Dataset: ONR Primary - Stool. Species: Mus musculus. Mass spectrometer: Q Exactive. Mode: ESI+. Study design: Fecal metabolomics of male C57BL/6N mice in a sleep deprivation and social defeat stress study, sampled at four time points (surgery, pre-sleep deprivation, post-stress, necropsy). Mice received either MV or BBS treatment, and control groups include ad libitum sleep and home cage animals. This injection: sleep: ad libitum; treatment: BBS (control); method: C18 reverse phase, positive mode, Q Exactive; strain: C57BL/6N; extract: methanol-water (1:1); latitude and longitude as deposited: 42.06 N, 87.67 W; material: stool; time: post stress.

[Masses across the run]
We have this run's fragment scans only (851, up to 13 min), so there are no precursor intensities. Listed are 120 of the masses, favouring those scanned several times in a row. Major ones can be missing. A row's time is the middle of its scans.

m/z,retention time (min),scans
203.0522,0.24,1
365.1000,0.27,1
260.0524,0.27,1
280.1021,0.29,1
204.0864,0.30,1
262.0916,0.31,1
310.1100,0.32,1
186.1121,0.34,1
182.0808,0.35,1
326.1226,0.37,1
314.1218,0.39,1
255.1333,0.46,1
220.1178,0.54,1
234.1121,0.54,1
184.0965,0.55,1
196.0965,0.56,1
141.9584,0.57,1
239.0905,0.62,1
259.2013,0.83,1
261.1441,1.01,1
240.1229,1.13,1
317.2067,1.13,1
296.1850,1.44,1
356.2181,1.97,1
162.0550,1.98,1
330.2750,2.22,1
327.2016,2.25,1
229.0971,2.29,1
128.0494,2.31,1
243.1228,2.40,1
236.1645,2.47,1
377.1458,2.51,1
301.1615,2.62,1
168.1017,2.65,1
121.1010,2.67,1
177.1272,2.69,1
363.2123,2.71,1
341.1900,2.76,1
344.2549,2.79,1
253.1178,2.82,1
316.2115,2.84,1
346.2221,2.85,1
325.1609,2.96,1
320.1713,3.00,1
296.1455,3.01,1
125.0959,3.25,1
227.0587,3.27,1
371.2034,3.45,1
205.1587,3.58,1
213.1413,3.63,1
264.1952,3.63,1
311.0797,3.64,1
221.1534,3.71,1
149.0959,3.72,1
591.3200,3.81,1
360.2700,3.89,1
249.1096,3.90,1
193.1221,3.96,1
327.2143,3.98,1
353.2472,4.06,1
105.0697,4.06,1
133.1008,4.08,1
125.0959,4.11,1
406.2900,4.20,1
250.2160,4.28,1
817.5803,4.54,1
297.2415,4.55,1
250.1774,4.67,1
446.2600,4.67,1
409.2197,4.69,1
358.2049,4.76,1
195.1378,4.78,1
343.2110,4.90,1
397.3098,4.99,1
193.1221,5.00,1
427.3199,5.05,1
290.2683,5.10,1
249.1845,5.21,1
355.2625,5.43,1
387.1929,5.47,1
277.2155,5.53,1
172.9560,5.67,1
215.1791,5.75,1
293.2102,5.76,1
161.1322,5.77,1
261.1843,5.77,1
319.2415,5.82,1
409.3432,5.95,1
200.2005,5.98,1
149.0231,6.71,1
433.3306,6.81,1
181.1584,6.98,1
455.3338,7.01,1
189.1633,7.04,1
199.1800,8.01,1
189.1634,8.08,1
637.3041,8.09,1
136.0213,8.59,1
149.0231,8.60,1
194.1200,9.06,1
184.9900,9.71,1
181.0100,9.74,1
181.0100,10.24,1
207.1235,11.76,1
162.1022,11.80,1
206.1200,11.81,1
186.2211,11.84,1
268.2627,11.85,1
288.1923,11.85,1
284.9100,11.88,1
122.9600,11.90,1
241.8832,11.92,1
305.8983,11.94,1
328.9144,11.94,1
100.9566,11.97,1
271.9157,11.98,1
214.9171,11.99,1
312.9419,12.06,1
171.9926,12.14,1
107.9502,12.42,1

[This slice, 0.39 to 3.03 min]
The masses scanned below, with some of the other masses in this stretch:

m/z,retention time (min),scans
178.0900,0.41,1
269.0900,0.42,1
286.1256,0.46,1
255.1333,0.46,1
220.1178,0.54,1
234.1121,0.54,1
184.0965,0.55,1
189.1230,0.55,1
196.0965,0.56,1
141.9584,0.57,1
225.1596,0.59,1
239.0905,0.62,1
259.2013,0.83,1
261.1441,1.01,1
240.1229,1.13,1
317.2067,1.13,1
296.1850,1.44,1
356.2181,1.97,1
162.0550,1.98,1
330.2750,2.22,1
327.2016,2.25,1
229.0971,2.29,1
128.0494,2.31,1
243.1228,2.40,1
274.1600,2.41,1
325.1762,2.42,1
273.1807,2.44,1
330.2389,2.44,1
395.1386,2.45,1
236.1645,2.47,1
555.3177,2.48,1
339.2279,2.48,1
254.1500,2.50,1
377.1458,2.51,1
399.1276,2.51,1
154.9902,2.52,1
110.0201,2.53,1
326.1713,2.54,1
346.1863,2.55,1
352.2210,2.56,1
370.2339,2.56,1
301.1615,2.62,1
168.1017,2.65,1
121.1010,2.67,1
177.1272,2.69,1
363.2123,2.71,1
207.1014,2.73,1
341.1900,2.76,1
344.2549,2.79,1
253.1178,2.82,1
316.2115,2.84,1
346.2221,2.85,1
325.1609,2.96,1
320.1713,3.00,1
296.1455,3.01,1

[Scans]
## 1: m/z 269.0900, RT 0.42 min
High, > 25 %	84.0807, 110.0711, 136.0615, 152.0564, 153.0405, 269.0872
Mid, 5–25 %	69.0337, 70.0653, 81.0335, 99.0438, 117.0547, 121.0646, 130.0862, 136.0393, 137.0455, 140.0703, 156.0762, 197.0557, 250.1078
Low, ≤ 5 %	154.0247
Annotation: Tentative composition C10H13N4O5+. Confidence 0.72.
Fragment ions:
  269.0872: C10H13N4O5+ (precursor)
  197.0557: C8H9N2O4+ (C2H4N2O lost)
  156.0762: C6H10N3O2+
  154.0247: C5H4N3O3+
  153.0405: C5H5N4O2+
  140.0703: C7H10NO2+
  137.0455: C5H5N4O+
  136.0393: C7H6NO2+
  121.0646: C8H9O+
  117.0547: C5H9O3+
  110.0711: C5H8N3+
  99.0438: C5H7O2+
  84.0807: C5H10N+
  81.0335: C5H5O+
  70.0653: C4H8N+
  69.0337: C4H5O+

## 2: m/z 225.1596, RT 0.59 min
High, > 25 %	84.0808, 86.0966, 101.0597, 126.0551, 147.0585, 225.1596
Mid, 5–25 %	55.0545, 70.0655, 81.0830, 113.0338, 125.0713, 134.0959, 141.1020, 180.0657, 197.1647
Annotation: Tentative composition C12H21N2O2+. Confidence 0.77.
Fragment ions:
  225.1596: C12H21N2O2+ (precursor)
  197.1647: C11H21N2O+ (CO lost)
  141.1020: C7H13N2O+ (C5H8O lost)
  134.0959: C9H12N+ (C3H9NO2 lost)
  126.0551: C6H8NO2+ (C6H13N lost)
  125.0713: C6H9N2O+
  113.0338: C4H5N2O2+
  101.0597: C5H9O2+
  86.0966: C5H12N+
  84.0808: C5H10N+
  70.0655: C4H8N+
  55.0545: C4H7+

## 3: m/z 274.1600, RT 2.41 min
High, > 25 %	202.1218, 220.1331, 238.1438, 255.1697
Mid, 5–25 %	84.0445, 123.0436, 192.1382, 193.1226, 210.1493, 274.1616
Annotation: Small ions: 84.0445 C4H6NO+. No formula scored well. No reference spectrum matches.

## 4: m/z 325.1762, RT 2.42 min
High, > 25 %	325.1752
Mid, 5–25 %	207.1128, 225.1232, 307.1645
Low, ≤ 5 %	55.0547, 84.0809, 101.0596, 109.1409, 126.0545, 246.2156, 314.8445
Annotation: Tentative composition C16H25N2O5+. This scan alone may not settle the call. Confidence 0.76.
Fragment ions:
  325.1752: C16H25N2O5+ (precursor)
  307.1645: C16H23N2O4+ (H2O lost)
  225.1232: C11H17N2O3+
  207.1128: C11H15N2O2+
  126.0545: C6H8NO2+
  101.0596: C5H9O2+
  84.0809: C5H10N+
  55.0547: C4H7+

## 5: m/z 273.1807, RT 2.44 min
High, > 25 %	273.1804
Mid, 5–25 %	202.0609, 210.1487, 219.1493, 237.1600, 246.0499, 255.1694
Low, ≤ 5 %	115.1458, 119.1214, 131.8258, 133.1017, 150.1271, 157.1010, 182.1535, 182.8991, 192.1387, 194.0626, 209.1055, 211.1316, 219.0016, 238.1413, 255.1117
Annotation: Tentative composition C13H25N2O4+. This scan alone may not settle the call. Confidence 0.88.
Fragment ions:
  273.1804: C13H25N2O4+ (precursor)
  255.1694: C13H23N2O3+ (H2O lost)
  237.1600: C13H21N2O2+ (2 H2O lost)
  219.1493: C13H19N2O+ (3 H2O lost)
  210.1487: C12H20NO2+ (CH5NO2 lost)
  192.1387: C12H18NO+
  182.1535: C11H20NO+ (C2H5NO3 lost)
  157.1010: C12H13+
  150.1271: C10H16N+
  133.1017: C10H13+

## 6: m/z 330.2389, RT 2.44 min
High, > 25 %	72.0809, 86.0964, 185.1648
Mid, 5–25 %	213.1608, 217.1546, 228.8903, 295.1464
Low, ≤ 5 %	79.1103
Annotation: Likely formula C16H31N3O4 ([M+H]+, ion C16H32N3O4+). Confidence 0.98.
Possible structures for C16H31N3O4 [M+H]+ (probability):
  Leu-Val-Val, CC(C)CC(N)C(=O)NC(C(=O)NC(C(=O)O)C(C)C)C(C)C, p=11%
  Ile-Val-Val, CCC(C)C(N)C(=O)NC(C(=O)NC(C(=O)O)C(C)C)C(C)C, p=5%
  Val-Ile-Val, CCC(C)C(NC(=O)C(N)C(C)C)C(=O)NC(C(=O)O)C(C)C, p=5%
  Val-Leu-Val, CC(C)CC(NC(=O)C(N)C(C)C)C(=O)NC(C(=O)O)C(C)C, p=3%
  other, p=76%
Fragment ions:
  217.1546: C10H21N2O3+
  185.1648: C10H21N2O+
  86.0964: C5H12N+
  72.0809: C4H10N+

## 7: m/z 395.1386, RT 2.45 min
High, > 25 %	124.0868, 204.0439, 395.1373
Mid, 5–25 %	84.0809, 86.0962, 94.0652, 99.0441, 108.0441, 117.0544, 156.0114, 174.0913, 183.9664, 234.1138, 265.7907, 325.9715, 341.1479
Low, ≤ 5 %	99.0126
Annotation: Likely formula C17H22N4O5S ([M+H]+, ion C17H23N4O5S+). Confidence 0.86. Class: Benzene and substituted derivatives. This scan alone may not settle the call.
Fragment ions:
  395.1373: C17H23N4O5S+ (precursor)
  174.0913: C11H12NO+
  156.0114: C6H6NO2S+
  124.0868: C6H10N3+
  117.0544: C5H9O3+
  108.0441: C6H6NO+
  99.0441: C5H7O2+
  94.0652: C6H8N+
  86.0962: C5H12N+
  84.0809: C5H10N+

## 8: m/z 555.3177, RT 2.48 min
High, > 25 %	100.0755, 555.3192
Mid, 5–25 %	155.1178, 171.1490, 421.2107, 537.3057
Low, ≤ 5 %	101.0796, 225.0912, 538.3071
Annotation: Tentative composition C30H43N4O6+. This scan alone may not settle the call. Confidence 0.68.
Fragment ions:
  555.3192: C30H43N4O6+ (precursor)
  537.3057: C30H41N4O5+ (H2O lost)
  421.2107: C25H29N2O4+
  225.0912: C15H13O2+
  171.1490: C9H19N2O+
  155.1178: C8H15N2O+
  100.0755: C5H10NO+

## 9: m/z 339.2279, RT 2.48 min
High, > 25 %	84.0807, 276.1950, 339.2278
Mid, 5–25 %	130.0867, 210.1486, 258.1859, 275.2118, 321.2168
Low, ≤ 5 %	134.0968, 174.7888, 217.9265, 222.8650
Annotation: Tentative composition C18H31N2O4+. Confidence 0.64.
Possible structures for C18H30N2O4 [M+H]+ (probability):
  NC(CCCCn1cccc1CCCCCCCC(=O)O)C(=O)O (in silico), p=16%
  other, p=84%
Fragment ions:
  339.2278: C18H31N2O4+ (precursor)
  321.2168: C18H29N2O3+ (H2O lost)
  276.1950: C17H26NO2+ (CH5NO2 lost)
  275.2118: C17H27N2O+ (CH2O2 + H2O lost)
  258.1859: C17H24NO+
  210.1486: C12H20NO2+
  134.0968: C9H12N+
  130.0867: C6H12NO2+
  84.0807: C5H10N+

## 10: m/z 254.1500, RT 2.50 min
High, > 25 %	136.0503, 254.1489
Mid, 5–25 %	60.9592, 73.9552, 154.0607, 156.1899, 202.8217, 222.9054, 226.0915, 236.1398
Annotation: Tentative composition C12H20N3O3+. This scan alone may not settle the call. Confidence 0.67.
Fragment ions:
  254.1489: C12H20N3O3+ (precursor)
  236.1398: C12H18N3O2+ (H2O lost)
  154.0607: C6H8N3O2+
  136.0503: C6H6N3O+

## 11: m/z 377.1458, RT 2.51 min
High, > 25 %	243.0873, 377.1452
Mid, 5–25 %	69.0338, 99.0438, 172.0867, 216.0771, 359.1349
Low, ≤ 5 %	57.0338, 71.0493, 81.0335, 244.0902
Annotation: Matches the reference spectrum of Riboflavin. Formula C17H20N4O6, ion [M+H]+, structure Cc1cc2nc3c(=O)[nH]c(=O)nc-3n(CC(O)C(O)C(O)CO)c2cc1C. Isomers are not excluded. Belongs to Organoheterocyclic compounds > Pteridines and derivatives.
Fragment ions:
  377.1452: C17H21N4O6+ (precursor)
  359.1349: C17H19N4O5+ (H2O lost)
  243.0873: C12H11N4O2+ (piece *n1c2nc(=O)[nH]c(=O)c-2nc2cc(C)c(C)cc21)
  216.0771: C11H10N3O2+
  172.0867: C10H10N3+
  99.0438: C5H7O2+
  81.0335: C5H5O+
  71.0493: C4H7O+
  69.0338: C4H5O+
  57.0338: C3H5O+

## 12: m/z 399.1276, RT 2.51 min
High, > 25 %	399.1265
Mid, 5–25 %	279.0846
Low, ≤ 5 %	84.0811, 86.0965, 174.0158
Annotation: Appears at about the same time as scan 11, and the two masses fit one molecule, C17H20N4O6, as [M+H]+ there and [M+Na]+ here. Likely Riboflavin, Cc1cc2nc3c(=O)[nH]c(=O)nc-3n(CC(O)C(O)C(O)CO)c2cc1C (C17H20N4O6, [M+Na]+). This scan alone may not settle the call. Confidence 0.77.
Possible structures for C17H20N4O6 [M+Na]+ (probability):
  Riboflavin, Cc1cc2nc3c(=O)[nH]c(=O)nc-3n(CC(O)C(O)C(O)CO)c2cc1C, p=77%
  other, p=23%
Fragment ions:
  399.1265: C17H20N4NaO6+ (precursor)
  174.0158: C7H5NNaO3+
  86.0965: C5H12N+
  84.0811: C5H10N+

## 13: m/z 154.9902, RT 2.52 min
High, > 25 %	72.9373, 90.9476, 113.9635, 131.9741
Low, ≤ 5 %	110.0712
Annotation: Likely inorganic or metal-containing ion. Confidence 0.80.

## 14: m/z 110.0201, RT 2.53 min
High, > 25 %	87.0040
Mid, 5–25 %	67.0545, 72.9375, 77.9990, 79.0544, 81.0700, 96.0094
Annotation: Likely inorganic or metal-containing ion. This scan alone may not settle the call. Confidence 0.90.

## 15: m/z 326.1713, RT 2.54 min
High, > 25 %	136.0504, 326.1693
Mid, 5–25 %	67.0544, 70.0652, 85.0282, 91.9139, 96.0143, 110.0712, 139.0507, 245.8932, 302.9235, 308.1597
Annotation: Tentative composition C15H24N3O5+. This scan alone may not settle the call. Confidence 0.72.
Fragment ions:
  326.1693: C15H24N3O5+ (precursor)
  308.1597: C15H22N3O4+ (H2O lost)
  139.0507: C6H7N2O2+
  136.0504: C6H6N3O+
  110.0712: C5H8N3+
  85.0282: C4H5O2+
  70.0652: C4H8N+
  67.0544: C5H7+

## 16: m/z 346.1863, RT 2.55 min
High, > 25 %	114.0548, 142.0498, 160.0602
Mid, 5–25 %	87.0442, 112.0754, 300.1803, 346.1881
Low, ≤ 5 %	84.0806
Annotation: Small ions: 160.0602 C6H10NO4+, 142.0498 C6H8NO3+, 114.0548 C5H8NO2+, 112.0754 C6H10NO+, 87.0442 C4H7O2+. No formula scored well. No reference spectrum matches.

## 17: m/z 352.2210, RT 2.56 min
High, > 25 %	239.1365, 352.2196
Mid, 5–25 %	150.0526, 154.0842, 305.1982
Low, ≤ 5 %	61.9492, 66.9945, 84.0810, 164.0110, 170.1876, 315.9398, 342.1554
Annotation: Tentative composition C16H31N3NaO4+. Confidence 0.73.
Fragment ions:
  352.2196: C16H31N3NaO4+ (precursor)
  239.1365: C10H20N2NaO3+
  154.0842: C6H13NNaO2+
  150.0526: C6H9NNaO2+
  84.0810: C5H10N+

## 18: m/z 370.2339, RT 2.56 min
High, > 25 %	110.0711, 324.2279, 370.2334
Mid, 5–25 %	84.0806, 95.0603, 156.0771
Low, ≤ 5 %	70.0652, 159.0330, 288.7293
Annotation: Tentative composition C18H32N3O5+. Confidence 0.84. Class: Carboxylic acids and derivatives.
Fragment ions:
  370.2334: C18H32N3O5+ (precursor)
  324.2279: C17H30N3O3+ (CH2O2 lost)
  156.0771: C6H10N3O2+
  110.0711: C5H8N3+
  95.0603: C5H7N2+
  84.0806: C5H10N+
  70.0652: C4H8N+

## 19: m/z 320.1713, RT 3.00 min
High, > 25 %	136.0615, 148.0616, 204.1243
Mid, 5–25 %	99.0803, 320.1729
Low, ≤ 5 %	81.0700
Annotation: Likely formula C15H21N5O3 ([M+H]+, ion C15H22N5O3+). Confidence 0.99.
Fragment ions:
  320.1729: C15H22N5O3+ (precursor)
  204.1243: C10H14N5+
  148.0616: C6H6N5+
  136.0615: C5H6N5+
  99.0803: C6H11O+
  81.0700: C6H9+

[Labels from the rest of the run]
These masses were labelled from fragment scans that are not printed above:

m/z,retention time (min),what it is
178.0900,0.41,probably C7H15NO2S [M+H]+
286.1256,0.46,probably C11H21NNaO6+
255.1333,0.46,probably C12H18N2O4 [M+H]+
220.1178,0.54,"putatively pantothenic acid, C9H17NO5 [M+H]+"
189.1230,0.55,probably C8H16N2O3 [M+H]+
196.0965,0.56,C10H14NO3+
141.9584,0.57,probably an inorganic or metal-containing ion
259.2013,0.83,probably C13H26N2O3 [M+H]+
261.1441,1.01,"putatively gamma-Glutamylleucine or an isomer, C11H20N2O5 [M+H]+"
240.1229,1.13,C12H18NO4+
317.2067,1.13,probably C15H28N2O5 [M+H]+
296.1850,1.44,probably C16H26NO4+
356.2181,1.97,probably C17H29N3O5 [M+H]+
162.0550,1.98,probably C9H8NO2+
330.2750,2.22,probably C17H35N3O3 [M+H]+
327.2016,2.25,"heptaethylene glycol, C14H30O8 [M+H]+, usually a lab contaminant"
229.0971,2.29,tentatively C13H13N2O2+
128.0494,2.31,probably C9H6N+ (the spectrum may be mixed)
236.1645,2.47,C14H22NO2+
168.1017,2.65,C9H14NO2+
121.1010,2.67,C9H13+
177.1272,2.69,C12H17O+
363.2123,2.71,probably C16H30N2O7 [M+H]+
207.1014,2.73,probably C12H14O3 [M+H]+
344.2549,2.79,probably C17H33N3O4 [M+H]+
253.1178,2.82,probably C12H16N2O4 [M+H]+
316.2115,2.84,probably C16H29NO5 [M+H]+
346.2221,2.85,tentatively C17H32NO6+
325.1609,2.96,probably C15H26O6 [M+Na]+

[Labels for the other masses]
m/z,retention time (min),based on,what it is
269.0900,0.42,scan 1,tentatively C10H13N4O5+
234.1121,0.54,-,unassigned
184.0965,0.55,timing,probably [M+H-2H2O]+ of the molecule that gives 220.1178 (putatively pantothenic acid)
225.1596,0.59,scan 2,tentatively C12H21N2O2+
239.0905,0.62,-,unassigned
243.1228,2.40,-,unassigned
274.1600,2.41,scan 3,unassigned
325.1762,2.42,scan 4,tentatively C16H25N2O5+
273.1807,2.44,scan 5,tentatively C13H25N2O4+
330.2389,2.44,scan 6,probably C16H31N3O4 [M+H]+
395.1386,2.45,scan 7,probably C17H22N4O5S [M+H]+
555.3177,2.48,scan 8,tentatively C30H43N4O6+
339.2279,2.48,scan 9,tentatively C18H31N2O4+
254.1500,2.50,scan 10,tentatively C12H20N3O3+
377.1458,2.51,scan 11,"putatively Riboflavin, C17H20N4O6 [M+H]+"
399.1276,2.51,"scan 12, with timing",probably [M+Na]+ of the molecule that gives 377.1458 (putatively Riboflavin)
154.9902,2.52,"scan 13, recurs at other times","probably an inorganic or metal-containing ion (perhaps background, or a peak's tail)"
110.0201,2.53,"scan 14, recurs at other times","probably an inorganic or metal-containing ion (perhaps background, or a peak's tail)"
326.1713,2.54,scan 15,tentatively C15H24N3O5+
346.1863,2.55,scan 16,unassigned
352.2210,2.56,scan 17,tentatively C16H31N3NaO4+
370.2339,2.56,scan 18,tentatively C18H32N3O5+
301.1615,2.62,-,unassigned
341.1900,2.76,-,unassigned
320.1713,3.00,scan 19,probably C15H21N5O3 [M+H]+
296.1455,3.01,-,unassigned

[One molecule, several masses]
- At 0.54 min, 2 masses probably come from one molecule, putatively pantothenic acid (C9H17NO5): 220.1178 [M+H]+ and 184.0965 [M+H-2H2O]+.
- At 2.51 min, 2 masses probably come from one molecule, putatively Riboflavin (C17H20N4O6): 377.1458 [M+H]+ and 399.1276 [M+Na]+.